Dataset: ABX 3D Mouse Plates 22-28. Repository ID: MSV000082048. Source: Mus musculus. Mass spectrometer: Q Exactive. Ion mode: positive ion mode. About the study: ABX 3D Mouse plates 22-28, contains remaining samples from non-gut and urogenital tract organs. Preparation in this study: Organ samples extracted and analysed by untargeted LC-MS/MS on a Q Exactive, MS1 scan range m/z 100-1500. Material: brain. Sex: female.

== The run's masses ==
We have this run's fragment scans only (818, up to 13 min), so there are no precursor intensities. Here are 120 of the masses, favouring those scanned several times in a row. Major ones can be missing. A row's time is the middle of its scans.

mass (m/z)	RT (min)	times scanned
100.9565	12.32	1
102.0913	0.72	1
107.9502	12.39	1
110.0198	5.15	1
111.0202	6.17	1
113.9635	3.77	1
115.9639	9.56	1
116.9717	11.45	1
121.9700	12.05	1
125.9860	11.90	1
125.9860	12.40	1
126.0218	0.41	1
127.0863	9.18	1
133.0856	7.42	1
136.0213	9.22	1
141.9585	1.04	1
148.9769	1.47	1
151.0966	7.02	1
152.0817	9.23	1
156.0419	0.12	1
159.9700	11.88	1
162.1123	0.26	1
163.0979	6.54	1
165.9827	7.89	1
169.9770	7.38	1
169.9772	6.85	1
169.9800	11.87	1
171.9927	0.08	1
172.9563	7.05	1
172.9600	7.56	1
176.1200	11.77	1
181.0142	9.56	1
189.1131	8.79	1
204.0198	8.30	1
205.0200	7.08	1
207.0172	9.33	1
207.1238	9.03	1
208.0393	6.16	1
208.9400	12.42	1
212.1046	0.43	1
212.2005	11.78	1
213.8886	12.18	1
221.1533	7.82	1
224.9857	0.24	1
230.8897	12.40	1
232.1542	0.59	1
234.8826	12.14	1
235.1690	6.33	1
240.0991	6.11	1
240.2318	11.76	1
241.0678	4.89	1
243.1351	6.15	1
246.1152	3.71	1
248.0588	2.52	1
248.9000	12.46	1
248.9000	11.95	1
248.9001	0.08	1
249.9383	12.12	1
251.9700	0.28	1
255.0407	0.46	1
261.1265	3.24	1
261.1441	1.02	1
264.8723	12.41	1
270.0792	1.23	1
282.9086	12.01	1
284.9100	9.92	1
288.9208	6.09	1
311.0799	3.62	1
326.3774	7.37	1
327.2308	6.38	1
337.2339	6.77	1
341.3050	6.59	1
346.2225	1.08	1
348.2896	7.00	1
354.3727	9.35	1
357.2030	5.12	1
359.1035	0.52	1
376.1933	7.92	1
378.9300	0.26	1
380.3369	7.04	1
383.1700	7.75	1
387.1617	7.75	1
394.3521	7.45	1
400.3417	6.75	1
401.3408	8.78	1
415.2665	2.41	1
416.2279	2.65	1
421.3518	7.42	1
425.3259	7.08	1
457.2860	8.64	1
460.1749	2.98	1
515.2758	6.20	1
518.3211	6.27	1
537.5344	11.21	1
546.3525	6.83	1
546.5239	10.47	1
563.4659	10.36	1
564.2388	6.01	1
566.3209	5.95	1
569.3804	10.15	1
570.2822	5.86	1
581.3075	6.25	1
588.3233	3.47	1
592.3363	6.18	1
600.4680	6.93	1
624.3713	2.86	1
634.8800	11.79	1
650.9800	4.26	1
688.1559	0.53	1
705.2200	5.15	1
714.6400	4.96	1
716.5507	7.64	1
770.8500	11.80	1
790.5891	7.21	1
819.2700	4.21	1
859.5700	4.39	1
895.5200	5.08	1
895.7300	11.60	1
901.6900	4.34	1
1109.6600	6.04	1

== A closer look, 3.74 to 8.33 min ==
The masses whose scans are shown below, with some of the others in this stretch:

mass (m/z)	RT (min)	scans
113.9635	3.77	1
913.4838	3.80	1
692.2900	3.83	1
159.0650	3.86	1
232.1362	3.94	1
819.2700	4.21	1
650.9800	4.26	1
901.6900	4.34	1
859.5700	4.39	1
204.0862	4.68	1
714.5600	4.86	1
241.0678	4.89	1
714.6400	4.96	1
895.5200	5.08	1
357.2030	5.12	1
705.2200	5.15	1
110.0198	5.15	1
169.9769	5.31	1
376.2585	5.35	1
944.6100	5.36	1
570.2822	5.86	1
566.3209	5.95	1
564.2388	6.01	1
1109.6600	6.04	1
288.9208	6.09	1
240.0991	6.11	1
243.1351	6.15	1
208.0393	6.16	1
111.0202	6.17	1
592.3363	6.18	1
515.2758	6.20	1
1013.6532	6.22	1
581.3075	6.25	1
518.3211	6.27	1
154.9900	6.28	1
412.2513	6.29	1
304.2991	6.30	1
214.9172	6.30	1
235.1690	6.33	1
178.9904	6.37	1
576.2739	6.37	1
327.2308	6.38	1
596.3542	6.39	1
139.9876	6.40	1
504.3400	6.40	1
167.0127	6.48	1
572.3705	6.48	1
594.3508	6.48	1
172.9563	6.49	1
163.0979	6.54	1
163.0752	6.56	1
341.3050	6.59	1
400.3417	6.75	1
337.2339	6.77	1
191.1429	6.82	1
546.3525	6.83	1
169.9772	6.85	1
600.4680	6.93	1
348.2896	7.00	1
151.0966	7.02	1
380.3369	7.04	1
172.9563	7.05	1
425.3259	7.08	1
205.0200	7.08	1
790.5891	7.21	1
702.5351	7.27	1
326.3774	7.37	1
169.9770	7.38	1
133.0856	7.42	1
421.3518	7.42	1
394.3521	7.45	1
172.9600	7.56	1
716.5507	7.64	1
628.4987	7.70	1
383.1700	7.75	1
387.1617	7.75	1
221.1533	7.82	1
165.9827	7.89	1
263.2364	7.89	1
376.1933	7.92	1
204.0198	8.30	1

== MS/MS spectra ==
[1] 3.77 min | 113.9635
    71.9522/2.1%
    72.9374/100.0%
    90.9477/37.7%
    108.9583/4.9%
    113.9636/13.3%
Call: Reads as iron adduct ion (FeC2H4NO+).

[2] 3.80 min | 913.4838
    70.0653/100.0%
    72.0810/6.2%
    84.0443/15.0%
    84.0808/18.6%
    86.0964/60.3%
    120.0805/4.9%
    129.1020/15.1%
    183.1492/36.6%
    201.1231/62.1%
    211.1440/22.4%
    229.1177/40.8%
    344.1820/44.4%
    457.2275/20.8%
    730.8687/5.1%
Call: C41H69N8O15+; most likely C41H68N8O15 as [M+H]+. No structure assigned.
Assigned peaks:
  m/z 70.0653 C4H8N+
  m/z 72.0810 C4H10N+
  m/z 84.0443 C4H6NO+
  m/z 84.0808 C5H10N+
  m/z 86.0964 C5H12N+
  m/z 120.0805 C8H10N+
  m/z 129.1020 C6H13N2O+
  m/z 183.1492 C10H19N2O+
  m/z 201.1231 C9H17N2O3+
  m/z 211.1440 C11H19N2O2+
  m/z 229.1177 C10H17N2O4+

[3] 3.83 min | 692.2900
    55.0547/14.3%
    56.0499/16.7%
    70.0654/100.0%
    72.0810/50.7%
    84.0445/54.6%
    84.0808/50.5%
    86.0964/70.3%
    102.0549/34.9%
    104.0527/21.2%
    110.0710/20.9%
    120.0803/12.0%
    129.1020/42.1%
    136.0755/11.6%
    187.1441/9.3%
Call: Small ions: 136.0755 C8H10NO+, 129.1020 C6H13N2O+, 120.0803 C8H10N+, 110.0710 C5H8N3+, 102.0549 C4H8NO2+, 86.0964 C5H12N+, 84.0808 C5H10N+, 84.0445 C4H6NO+, 72.0810 C4H10N+, 70.0654 C4H8N+, 56.0499 C3H6N+, 55.0547 C4H7+. Often a marker: 110.0710 (histidine immonium), 86.0964 (leucine or isoleucine immonium), 84.0808 (lysine or pipecolate immonium); isomers are possible.

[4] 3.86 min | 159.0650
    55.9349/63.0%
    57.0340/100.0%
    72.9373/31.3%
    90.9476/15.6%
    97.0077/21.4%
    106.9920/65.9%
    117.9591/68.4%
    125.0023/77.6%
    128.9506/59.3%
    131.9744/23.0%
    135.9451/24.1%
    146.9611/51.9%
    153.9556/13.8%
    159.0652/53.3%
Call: Tentative composition C7H11O4+. A better scan would help confirm this. Some main peaks are unassigned, so the spectrum may be mixed.

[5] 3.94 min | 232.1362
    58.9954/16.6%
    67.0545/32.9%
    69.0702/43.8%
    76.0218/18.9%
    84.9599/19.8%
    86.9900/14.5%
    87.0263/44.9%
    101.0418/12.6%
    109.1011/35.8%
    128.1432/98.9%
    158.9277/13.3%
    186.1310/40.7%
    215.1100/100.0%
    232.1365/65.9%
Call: Tentatively 2-heptyl-1,3-thiazolidine-4-carboxylic acid, CCCCCCCC1NC(C(=O)O)CS1 (C11H21NO2S, [M+H]+). Class: Carboxylic acids and derivatives.
Candidates for C11H21NO2S [M+H]+, with the chance of each:
  0.52 2-heptyl-1,3-thiazolidine-4-carboxylic acid, CCCCCCCC1NC(C(=O)O)CS1
  0.06 2-heptan-3-yl-1,3-thiazolidine-4-carboxylic acid, CCCCC(CC)C1NC(C(=O)O)CS1
  0.42 something else
Assigned peaks:
  m/z 58.9954 C2H3S+
  m/z 67.0545 C5H7+
  m/z 69.0702 C5H9+
  m/z 76.0218 C2H6NS+
  m/z 86.9900 C3H3OS+
  m/z 87.0263 C4H7S+
  m/z 101.0418 C5H9S+
  m/z 109.1011 C8H13+
  m/z 128.1432 C8H18N+
  m/z 186.1310 C10H20NS+
  m/z 215.1100 C11H19O2S+
  m/z 232.1365 C11H22NO2S+ precursor

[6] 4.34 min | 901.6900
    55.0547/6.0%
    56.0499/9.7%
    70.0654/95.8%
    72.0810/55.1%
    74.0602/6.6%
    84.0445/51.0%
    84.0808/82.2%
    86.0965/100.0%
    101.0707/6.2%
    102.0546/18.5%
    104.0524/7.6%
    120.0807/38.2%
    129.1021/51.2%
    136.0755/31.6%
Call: Small ions: 136.0755 C8H10NO+, 129.1021 C6H13N2O+, 120.0807 C8H10N+, 102.0546 C4H8NO2+, 101.0707 C4H9N2O+, 86.0965 C5H12N+, 84.0808 C5H10N+, 84.0445 C4H6NO+, 74.0602 C3H8NO+, 72.0810 C4H10N+, 70.0654 C4H8N+, 56.0499 C3H6N+, 55.0547 C4H7+. Often a marker: 136.0755 (tyrosine immonium), 120.0807 (phenylalanine immonium), 86.0965 (leucine or isoleucine immonium); isomers are possible.

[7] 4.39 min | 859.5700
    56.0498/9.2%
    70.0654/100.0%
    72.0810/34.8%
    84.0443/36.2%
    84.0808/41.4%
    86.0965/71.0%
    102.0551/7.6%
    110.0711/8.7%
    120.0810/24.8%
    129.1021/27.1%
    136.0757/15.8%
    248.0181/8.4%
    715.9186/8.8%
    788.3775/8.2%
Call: Small ions: 136.0757 C8H10NO+, 129.1021 C6H13N2O+, 120.0810 C8H10N+, 110.0711 C5H8N3+, 102.0551 C4H8NO2+, 86.0965 C5H12N+, 84.0808 C5H10N+, 84.0443 C4H6NO+, 72.0810 C4H10N+, 70.0654 C4H8N+, 56.0498 C3H6N+. Often a marker: 136.0757 (tyrosine immonium), 120.0810 (phenylalanine immonium), 86.0965 (leucine or isoleucine immonium); isomers are possible.

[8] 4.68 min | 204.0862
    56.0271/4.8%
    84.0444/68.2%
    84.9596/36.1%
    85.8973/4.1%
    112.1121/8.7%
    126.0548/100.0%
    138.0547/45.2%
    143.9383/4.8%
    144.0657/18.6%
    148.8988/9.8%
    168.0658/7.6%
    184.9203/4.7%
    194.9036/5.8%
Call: Likely N-acetylglucosamine, CC(=O)NC1C(O)OC(CO)C(O)C1O or a close isomer (C8H15NO6, [M+H-H2O]+).
Candidates for C8H15NO6 [M+H-H2O]+, with the chance of each:
  0.44 N-acetylglucosamine, CC(=O)NC1C(O)OC(CO)C(O)C1O
  0.05 N-Acetyl-D-Mannosamine, CC(=O)NC(C=O)C(O)C(O)C(O)CO
  0.51 something else
Assigned peaks:
  m/z 84.0444 C4H6NO+
  m/z 126.0548 C6H8NO2+
  m/z 138.0547 C7H8NO2+
  m/z 144.0657 C6H10NO3+
  m/z 168.0658 C8H10NO3+

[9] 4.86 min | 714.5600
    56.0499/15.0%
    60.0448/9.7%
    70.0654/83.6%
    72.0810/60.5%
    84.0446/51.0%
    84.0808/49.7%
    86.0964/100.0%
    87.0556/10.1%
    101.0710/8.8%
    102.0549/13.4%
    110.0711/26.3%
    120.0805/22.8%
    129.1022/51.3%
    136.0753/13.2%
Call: Small ions: 136.0753 C8H10NO+, 129.1022 C6H13N2O+, 120.0805 C8H10N+, 110.0711 C5H8N3+, 102.0549 C4H8NO2+, 101.0710 C4H9N2O+, 87.0556 C3H7N2O+, 86.0964 C5H12N+, 84.0808 C5H10N+, 84.0446 C4H6NO+, 72.0810 C4H10N+, 70.0654 C4H8N+, 60.0448 C2H6NO+, 56.0499 C3H6N+. Often a marker: 120.0805 (phenylalanine immonium), 110.0711 (histidine immonium), 86.0964 (leucine or isoleucine immonium); isomers are possible.

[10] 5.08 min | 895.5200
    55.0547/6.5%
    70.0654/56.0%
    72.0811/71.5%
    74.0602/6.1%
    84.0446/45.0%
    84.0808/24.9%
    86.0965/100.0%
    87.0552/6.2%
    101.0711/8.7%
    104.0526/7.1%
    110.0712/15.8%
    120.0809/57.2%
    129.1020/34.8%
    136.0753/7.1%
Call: Small ions: 136.0753 C8H10NO+, 129.1020 C6H13N2O+, 120.0809 C8H10N+, 110.0712 C5H8N3+, 101.0711 C4H9N2O+, 87.0552 C3H7N2O+, 86.0965 C5H12N+, 84.0808 C5H10N+, 84.0446 C4H6NO+, 74.0602 C3H8NO+, 72.0811 C4H10N+, 70.0654 C4H8N+, 55.0547 C4H7+. Often a marker: 120.0809 (phenylalanine immonium), 110.0712 (histidine immonium), 86.0965 (leucine or isoleucine immonium); isomers are possible.

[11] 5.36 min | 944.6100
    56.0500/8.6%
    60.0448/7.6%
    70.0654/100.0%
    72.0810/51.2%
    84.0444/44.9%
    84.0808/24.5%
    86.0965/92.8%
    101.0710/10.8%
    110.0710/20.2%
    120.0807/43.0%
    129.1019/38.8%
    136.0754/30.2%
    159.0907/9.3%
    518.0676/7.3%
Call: Small ions: 136.0754 C8H10NO+, 129.1019 C6H13N2O+, 120.0807 C8H10N+, 110.0710 C5H8N3+, 101.0710 C4H9N2O+, 86.0965 C5H12N+, 84.0808 C5H10N+, 84.0444 C4H6NO+, 72.0810 C4H10N+, 70.0654 C4H8N+, 60.0448 C2H6NO+, 56.0500 C3H6N+. Often a marker: 136.0754 (tyrosine immonium), 120.0807 (phenylalanine immonium), 110.0710 (histidine immonium); isomers are possible.

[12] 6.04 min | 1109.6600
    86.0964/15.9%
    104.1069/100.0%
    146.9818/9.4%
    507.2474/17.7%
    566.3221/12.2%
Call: Small ions: 104.1069 C5H14NO+, 86.0964 C5H12N+. Often a marker: 104.1069 (choline), 86.0964 (leucine or isoleucine immonium); isomers are possible.

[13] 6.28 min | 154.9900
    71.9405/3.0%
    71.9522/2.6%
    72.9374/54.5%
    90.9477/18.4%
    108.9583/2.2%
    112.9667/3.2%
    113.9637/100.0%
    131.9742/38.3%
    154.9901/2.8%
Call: Reads as inorganic or metal-containing ion.

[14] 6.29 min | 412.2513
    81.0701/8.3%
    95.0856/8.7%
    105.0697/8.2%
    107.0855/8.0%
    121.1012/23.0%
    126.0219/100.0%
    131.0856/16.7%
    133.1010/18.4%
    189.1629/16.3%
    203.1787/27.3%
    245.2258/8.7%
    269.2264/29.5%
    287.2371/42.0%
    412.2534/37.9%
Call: Tentatively the lipid FA 20:4 amide of taurine (C22H37NO4S, [M+H]+).
Assigned peaks:
  m/z 81.0701 C6H9+
  m/z 95.0856 C7H11+
  m/z 105.0697 C8H9+
  m/z 107.0855 C8H11+
  m/z 121.1012 C9H13+
  m/z 126.0219 C2H8NO3S+
  m/z 131.0856 C10H11+
  m/z 133.1010 C10H13+
  m/z 189.1629 C14H21+
  m/z 203.1787 C15H23+
  m/z 245.2258 C18H29+
  m/z 269.2264 C20H29+
  m/z 287.2371 C20H31O+
  m/z 412.2534 C22H38NO4S+ precursor

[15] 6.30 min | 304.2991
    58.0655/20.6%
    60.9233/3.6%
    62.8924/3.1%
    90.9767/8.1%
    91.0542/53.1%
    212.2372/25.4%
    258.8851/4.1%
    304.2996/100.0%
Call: Likely Benzododecinium, CCCCCCCCCCCC[N+](C)(C)Cc1ccccc1 or a close isomer (C21H38N, [M]+).
Assigned peaks:
  m/z 58.0655 C3H8N+
  m/z 91.0542 C7H7+
  m/z 212.2372 C14H30N+
  m/z 304.2996 C21H38N+ precursor

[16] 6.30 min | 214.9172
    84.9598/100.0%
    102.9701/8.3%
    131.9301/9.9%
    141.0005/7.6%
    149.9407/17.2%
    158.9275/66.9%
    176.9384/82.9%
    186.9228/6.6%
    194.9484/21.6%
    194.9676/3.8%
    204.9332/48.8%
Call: Reads as inorganic or metal-containing ion.

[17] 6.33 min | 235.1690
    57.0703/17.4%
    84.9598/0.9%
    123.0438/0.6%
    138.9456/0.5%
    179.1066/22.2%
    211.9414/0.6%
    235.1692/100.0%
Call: [M+H]+ of C15H22O2, probably 3,5-Ditert-butyl-4-hydroxybenzaldehyde, CC(C)(C)c1cc(C=O)cc(C(C)(C)C)c1O.
Candidates for C15H22O2 [M+H]+, with the chance of each:
  0.88 3,5-Ditert-butyl-4-hydroxybenzaldehyde, CC(C)(C)c1cc(C=O)cc(C(C)(C)C)c1O
  0.06 3,5-Di-tert-butylsalicylaldehyde, CC(C)(C)c1cc(C=O)c(O)c(C(C)(C)C)c1
  0.06 something else
Assigned peaks:
  m/z 57.0703 C4H9+ (*C(C)(C)C)
  m/z 179.1066 C11H15O2+ (*c1cc(C=O)cc(C(C)(C)C)c1O)
  m/z 235.1692 C15H23O2+ precursor

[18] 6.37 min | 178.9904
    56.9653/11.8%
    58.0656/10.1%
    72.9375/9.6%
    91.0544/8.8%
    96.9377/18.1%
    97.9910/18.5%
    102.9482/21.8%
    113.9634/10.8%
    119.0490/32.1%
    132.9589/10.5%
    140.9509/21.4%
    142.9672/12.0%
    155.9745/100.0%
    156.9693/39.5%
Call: Reads as inorganic or metal-containing ion.

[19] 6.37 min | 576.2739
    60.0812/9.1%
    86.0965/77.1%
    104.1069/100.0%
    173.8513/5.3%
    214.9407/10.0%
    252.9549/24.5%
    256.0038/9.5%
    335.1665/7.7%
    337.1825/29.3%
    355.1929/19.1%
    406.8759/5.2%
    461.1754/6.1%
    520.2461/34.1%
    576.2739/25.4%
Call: Small ions: 104.1069 C5H14NO+, 86.0965 C5H12N+, 60.0812 C3H10N+. Often a marker: 104.1069 (choline), 86.0965 (leucine or isoleucine immonium); isomers are possible.

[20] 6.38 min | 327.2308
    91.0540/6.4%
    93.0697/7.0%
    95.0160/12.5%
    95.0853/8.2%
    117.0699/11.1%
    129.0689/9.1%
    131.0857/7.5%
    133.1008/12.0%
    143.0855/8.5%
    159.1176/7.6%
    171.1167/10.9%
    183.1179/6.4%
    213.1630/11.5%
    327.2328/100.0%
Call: Tentative composition C22H31O2+.
Candidates for C22H30O2 [M+H]+, with the chance of each:
  0.13 3b-Hydroxydesogestrel, C#CC1(O)CCC2C3CCC4=CC(O)CCC4C3C(=C)CC21CC
  0.03 C=CCCC1CC2=CC(=O)CCC2C2CCC3(C)C(=CCC3O)C12
  0.84 something else
Assigned peaks:
  m/z 91.0540 C7H7+
  m/z 93.0697 C7H9+
  m/z 95.0853 C7H11+
  m/z 117.0699 C9H9+
  m/z 129.0689 C10H9+
  m/z 131.0857 C10H11+
  m/z 133.1008 C10H13+
  m/z 143.0855 C11H11+
  m/z 159.1176 C12H15+
  m/z 171.1167 C13H15+
  m/z 213.1630 C16H21+
  m/z 327.2328 C22H31O2+ precursor

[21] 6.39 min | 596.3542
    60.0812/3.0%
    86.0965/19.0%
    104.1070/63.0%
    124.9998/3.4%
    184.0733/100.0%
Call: Probably PC 20:1;O2, C28H54NO10P, as [M+H]+.
Assigned peaks:
  m/z 86.0965 C5H12N+
  m/z 104.1070 C5H14NO+
  m/z 184.0733 C5H15NO4P+

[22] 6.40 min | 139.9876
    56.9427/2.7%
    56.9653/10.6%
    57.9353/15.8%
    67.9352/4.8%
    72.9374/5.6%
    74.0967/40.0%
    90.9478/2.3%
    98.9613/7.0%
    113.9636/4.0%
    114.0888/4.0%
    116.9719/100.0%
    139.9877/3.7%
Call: Reads as inorganic or metal-containing ion.

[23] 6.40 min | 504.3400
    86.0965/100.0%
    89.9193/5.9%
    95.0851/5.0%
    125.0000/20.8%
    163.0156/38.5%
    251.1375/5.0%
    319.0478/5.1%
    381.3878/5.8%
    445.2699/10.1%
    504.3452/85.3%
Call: Tentatively the lipid LPC O-16:0 (C24H52NO6P, [M+Na]+). A better scan would help confirm this.
Assigned peaks:
  m/z 86.0965 C5H12N+
  m/z 95.0851 C7H11+
  m/z 445.2699 C21H43NaO6P+
  m/z 504.3452 C24H52NNaO6P+ precursor

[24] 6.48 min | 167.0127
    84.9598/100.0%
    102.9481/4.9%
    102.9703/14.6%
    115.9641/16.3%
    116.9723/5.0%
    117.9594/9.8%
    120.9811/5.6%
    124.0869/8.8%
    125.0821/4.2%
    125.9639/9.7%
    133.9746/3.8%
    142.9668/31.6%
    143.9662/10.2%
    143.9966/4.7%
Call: Reads as inorganic or metal-containing ion.

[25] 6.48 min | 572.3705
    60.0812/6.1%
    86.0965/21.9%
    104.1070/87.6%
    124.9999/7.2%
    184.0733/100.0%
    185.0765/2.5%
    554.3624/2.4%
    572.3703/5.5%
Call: [M+H]+ of LPC 22:4, C30H54NO7P (rule-based lipid annotation). Double-bond position and branching are not determined.
Assigned peaks:
  m/z 60.0812 C3H10N+
  m/z 86.0965 C5H12N+
  m/z 104.1070 C5H14NO+
  m/z 124.9999 C2H6O4P+
  m/z 184.0733 C5H15NO4P+
  m/z 572.3703 C30H55NO7P+ precursor

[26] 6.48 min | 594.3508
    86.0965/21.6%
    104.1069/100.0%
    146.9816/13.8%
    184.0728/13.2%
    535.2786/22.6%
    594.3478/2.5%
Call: Comes out with scan 25, and together they fit one molecule, C30H54NO7P, as [M+H]+ there and [M+Na]+ here. Tentatively the lipid LPC 22:4 (C30H54NO7P, [M+Na]+).
Assigned peaks:
  m/z 86.0965 C5H12N+
  m/z 104.1069 C5H14NO+
  m/z 146.9816 C2H5NaO4P+
  m/z 535.2786 C27H45NaO7P+
  m/z 594.3478 C30H54NNaO7P+ precursor

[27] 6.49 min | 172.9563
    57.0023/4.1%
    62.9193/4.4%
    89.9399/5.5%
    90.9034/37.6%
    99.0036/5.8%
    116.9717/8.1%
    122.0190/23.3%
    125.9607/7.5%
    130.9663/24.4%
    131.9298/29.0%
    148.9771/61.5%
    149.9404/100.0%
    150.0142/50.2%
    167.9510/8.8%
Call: Reads as inorganic or metal-containing ion.

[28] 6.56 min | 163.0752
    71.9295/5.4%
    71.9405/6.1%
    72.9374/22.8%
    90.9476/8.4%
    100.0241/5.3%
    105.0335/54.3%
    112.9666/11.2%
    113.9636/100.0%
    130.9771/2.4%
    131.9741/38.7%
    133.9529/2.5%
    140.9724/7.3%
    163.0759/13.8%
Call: Ion formula C10H11O2+; adduct and structure open. Some main peaks are unassigned, so the spectrum may be mixed.

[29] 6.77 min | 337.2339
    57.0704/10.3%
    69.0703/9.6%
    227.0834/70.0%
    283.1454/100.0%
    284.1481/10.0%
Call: Small ions: 69.0703 C5H9+, 57.0704 C4H9+.

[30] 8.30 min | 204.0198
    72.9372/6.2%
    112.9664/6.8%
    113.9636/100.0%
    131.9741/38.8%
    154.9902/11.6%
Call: Reads as inorganic or metal-containing ion.

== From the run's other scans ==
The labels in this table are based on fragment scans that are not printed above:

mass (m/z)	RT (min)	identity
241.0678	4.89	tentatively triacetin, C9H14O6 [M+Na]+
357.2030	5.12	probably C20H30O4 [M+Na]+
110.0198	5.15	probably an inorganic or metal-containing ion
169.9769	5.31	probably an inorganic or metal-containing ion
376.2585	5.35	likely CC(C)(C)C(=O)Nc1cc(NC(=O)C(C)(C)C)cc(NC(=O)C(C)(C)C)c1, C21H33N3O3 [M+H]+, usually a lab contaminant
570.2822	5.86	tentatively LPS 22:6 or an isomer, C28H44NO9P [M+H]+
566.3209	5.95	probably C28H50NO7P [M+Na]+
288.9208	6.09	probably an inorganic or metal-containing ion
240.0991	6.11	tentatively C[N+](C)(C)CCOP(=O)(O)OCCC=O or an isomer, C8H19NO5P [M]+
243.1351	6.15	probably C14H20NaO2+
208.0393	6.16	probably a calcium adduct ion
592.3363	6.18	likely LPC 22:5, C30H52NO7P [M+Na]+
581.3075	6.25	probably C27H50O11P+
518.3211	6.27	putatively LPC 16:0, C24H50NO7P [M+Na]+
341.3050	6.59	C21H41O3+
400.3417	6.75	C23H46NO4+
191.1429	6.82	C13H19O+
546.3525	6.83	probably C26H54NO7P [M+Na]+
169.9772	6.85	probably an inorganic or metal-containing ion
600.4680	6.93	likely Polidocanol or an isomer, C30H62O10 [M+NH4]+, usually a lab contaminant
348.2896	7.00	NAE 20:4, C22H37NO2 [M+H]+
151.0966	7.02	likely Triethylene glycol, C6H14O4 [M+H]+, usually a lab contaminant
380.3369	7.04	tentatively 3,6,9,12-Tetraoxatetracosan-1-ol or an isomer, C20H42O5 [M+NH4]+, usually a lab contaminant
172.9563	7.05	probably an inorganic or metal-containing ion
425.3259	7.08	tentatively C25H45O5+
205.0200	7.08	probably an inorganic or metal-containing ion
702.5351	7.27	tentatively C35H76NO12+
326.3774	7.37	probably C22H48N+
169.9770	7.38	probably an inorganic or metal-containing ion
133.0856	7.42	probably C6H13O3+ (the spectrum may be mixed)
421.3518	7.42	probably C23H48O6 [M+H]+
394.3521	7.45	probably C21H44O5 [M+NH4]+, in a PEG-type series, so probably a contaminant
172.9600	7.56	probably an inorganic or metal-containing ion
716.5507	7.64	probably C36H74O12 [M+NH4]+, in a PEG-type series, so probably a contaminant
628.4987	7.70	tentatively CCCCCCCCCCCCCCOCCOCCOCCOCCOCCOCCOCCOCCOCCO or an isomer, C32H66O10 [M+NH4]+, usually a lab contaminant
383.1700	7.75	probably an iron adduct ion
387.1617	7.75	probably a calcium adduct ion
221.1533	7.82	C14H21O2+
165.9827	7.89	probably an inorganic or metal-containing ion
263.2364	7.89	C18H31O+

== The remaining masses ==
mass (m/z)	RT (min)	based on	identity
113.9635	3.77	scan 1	probably an iron adduct ion
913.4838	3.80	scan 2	probably C41H68N8O15 [M+H]+
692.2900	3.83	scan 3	unlabelled
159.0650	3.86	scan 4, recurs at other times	tentatively C7H11O4+ (the spectrum may be mixed) (perhaps background, or a peak's tail)
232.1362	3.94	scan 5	tentatively 2-heptyl-1,3-thiazolidine-4-carboxylic acid, C11H21NO2S [M+H]+
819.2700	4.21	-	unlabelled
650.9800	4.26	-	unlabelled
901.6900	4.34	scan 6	unlabelled
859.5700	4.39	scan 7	unlabelled
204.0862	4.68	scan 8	likely N-acetylglucosamine or an isomer, C8H15NO6 [M+H-H2O]+
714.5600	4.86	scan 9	unlabelled
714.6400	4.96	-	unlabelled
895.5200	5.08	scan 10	unlabelled
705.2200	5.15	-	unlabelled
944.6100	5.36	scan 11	unlabelled
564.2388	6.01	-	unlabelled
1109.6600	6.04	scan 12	unlabelled
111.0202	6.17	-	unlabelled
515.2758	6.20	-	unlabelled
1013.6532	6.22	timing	probably [2M+Na]+ of the molecule that gives 518.3211 (putatively LPC 16:0)
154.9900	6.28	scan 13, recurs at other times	probably an inorganic or metal-containing ion (perhaps background, or a peak's tail)
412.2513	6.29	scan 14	tentatively FA 20:4 amide of taurine, C22H37NO4S [M+H]+
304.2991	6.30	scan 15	likely Benzododecinium or an isomer, C21H38N [M]+, usually a lab contaminant
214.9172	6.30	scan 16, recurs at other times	probably an inorganic or metal-containing ion (perhaps background, or a peak's tail)
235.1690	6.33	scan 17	likely 3,5-Ditert-butyl-4-hydroxybenzaldehyde, C15H22O2 [M+H]+, usually a lab contaminant
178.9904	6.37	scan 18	probably an inorganic or metal-containing ion
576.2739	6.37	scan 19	unlabelled
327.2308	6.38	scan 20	tentatively C22H31O2+
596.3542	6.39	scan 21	likely PC 20:1;O2, C28H54NO10P [M+H]+
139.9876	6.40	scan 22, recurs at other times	probably an inorganic or metal-containing ion (perhaps background, or a peak's tail)
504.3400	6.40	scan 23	tentatively LPC O-16:0, C24H52NO6P [M+Na]+
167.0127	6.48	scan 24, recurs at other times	probably an inorganic or metal-containing ion (perhaps background, or a peak's tail)
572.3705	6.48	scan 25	LPC 22:4, C30H54NO7P [M+H]+
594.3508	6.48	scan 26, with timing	probably [M+Na]+ of the molecule that gives 572.3705 (LPC 22:4)
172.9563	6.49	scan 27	probably an inorganic or metal-containing ion
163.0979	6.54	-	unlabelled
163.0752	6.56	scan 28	probably C10H11O2+ (the spectrum may be mixed)
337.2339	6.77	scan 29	unlabelled
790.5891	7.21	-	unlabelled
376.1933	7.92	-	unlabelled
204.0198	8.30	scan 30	probably an inorganic or metal-containing ion

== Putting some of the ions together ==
- At 6.27 min, 2 masses probably come from one molecule, putatively LPC 16:0 (C24H50NO7P): 518.3211 [M+Na]+ and 1013.6532 [2M+Na]+.
- At 6.48 min, 2 masses probably come from one molecule, LPC 22:4 (C30H54NO7P): 572.3705 [M+H]+ and 594.3508 [M+Na]+.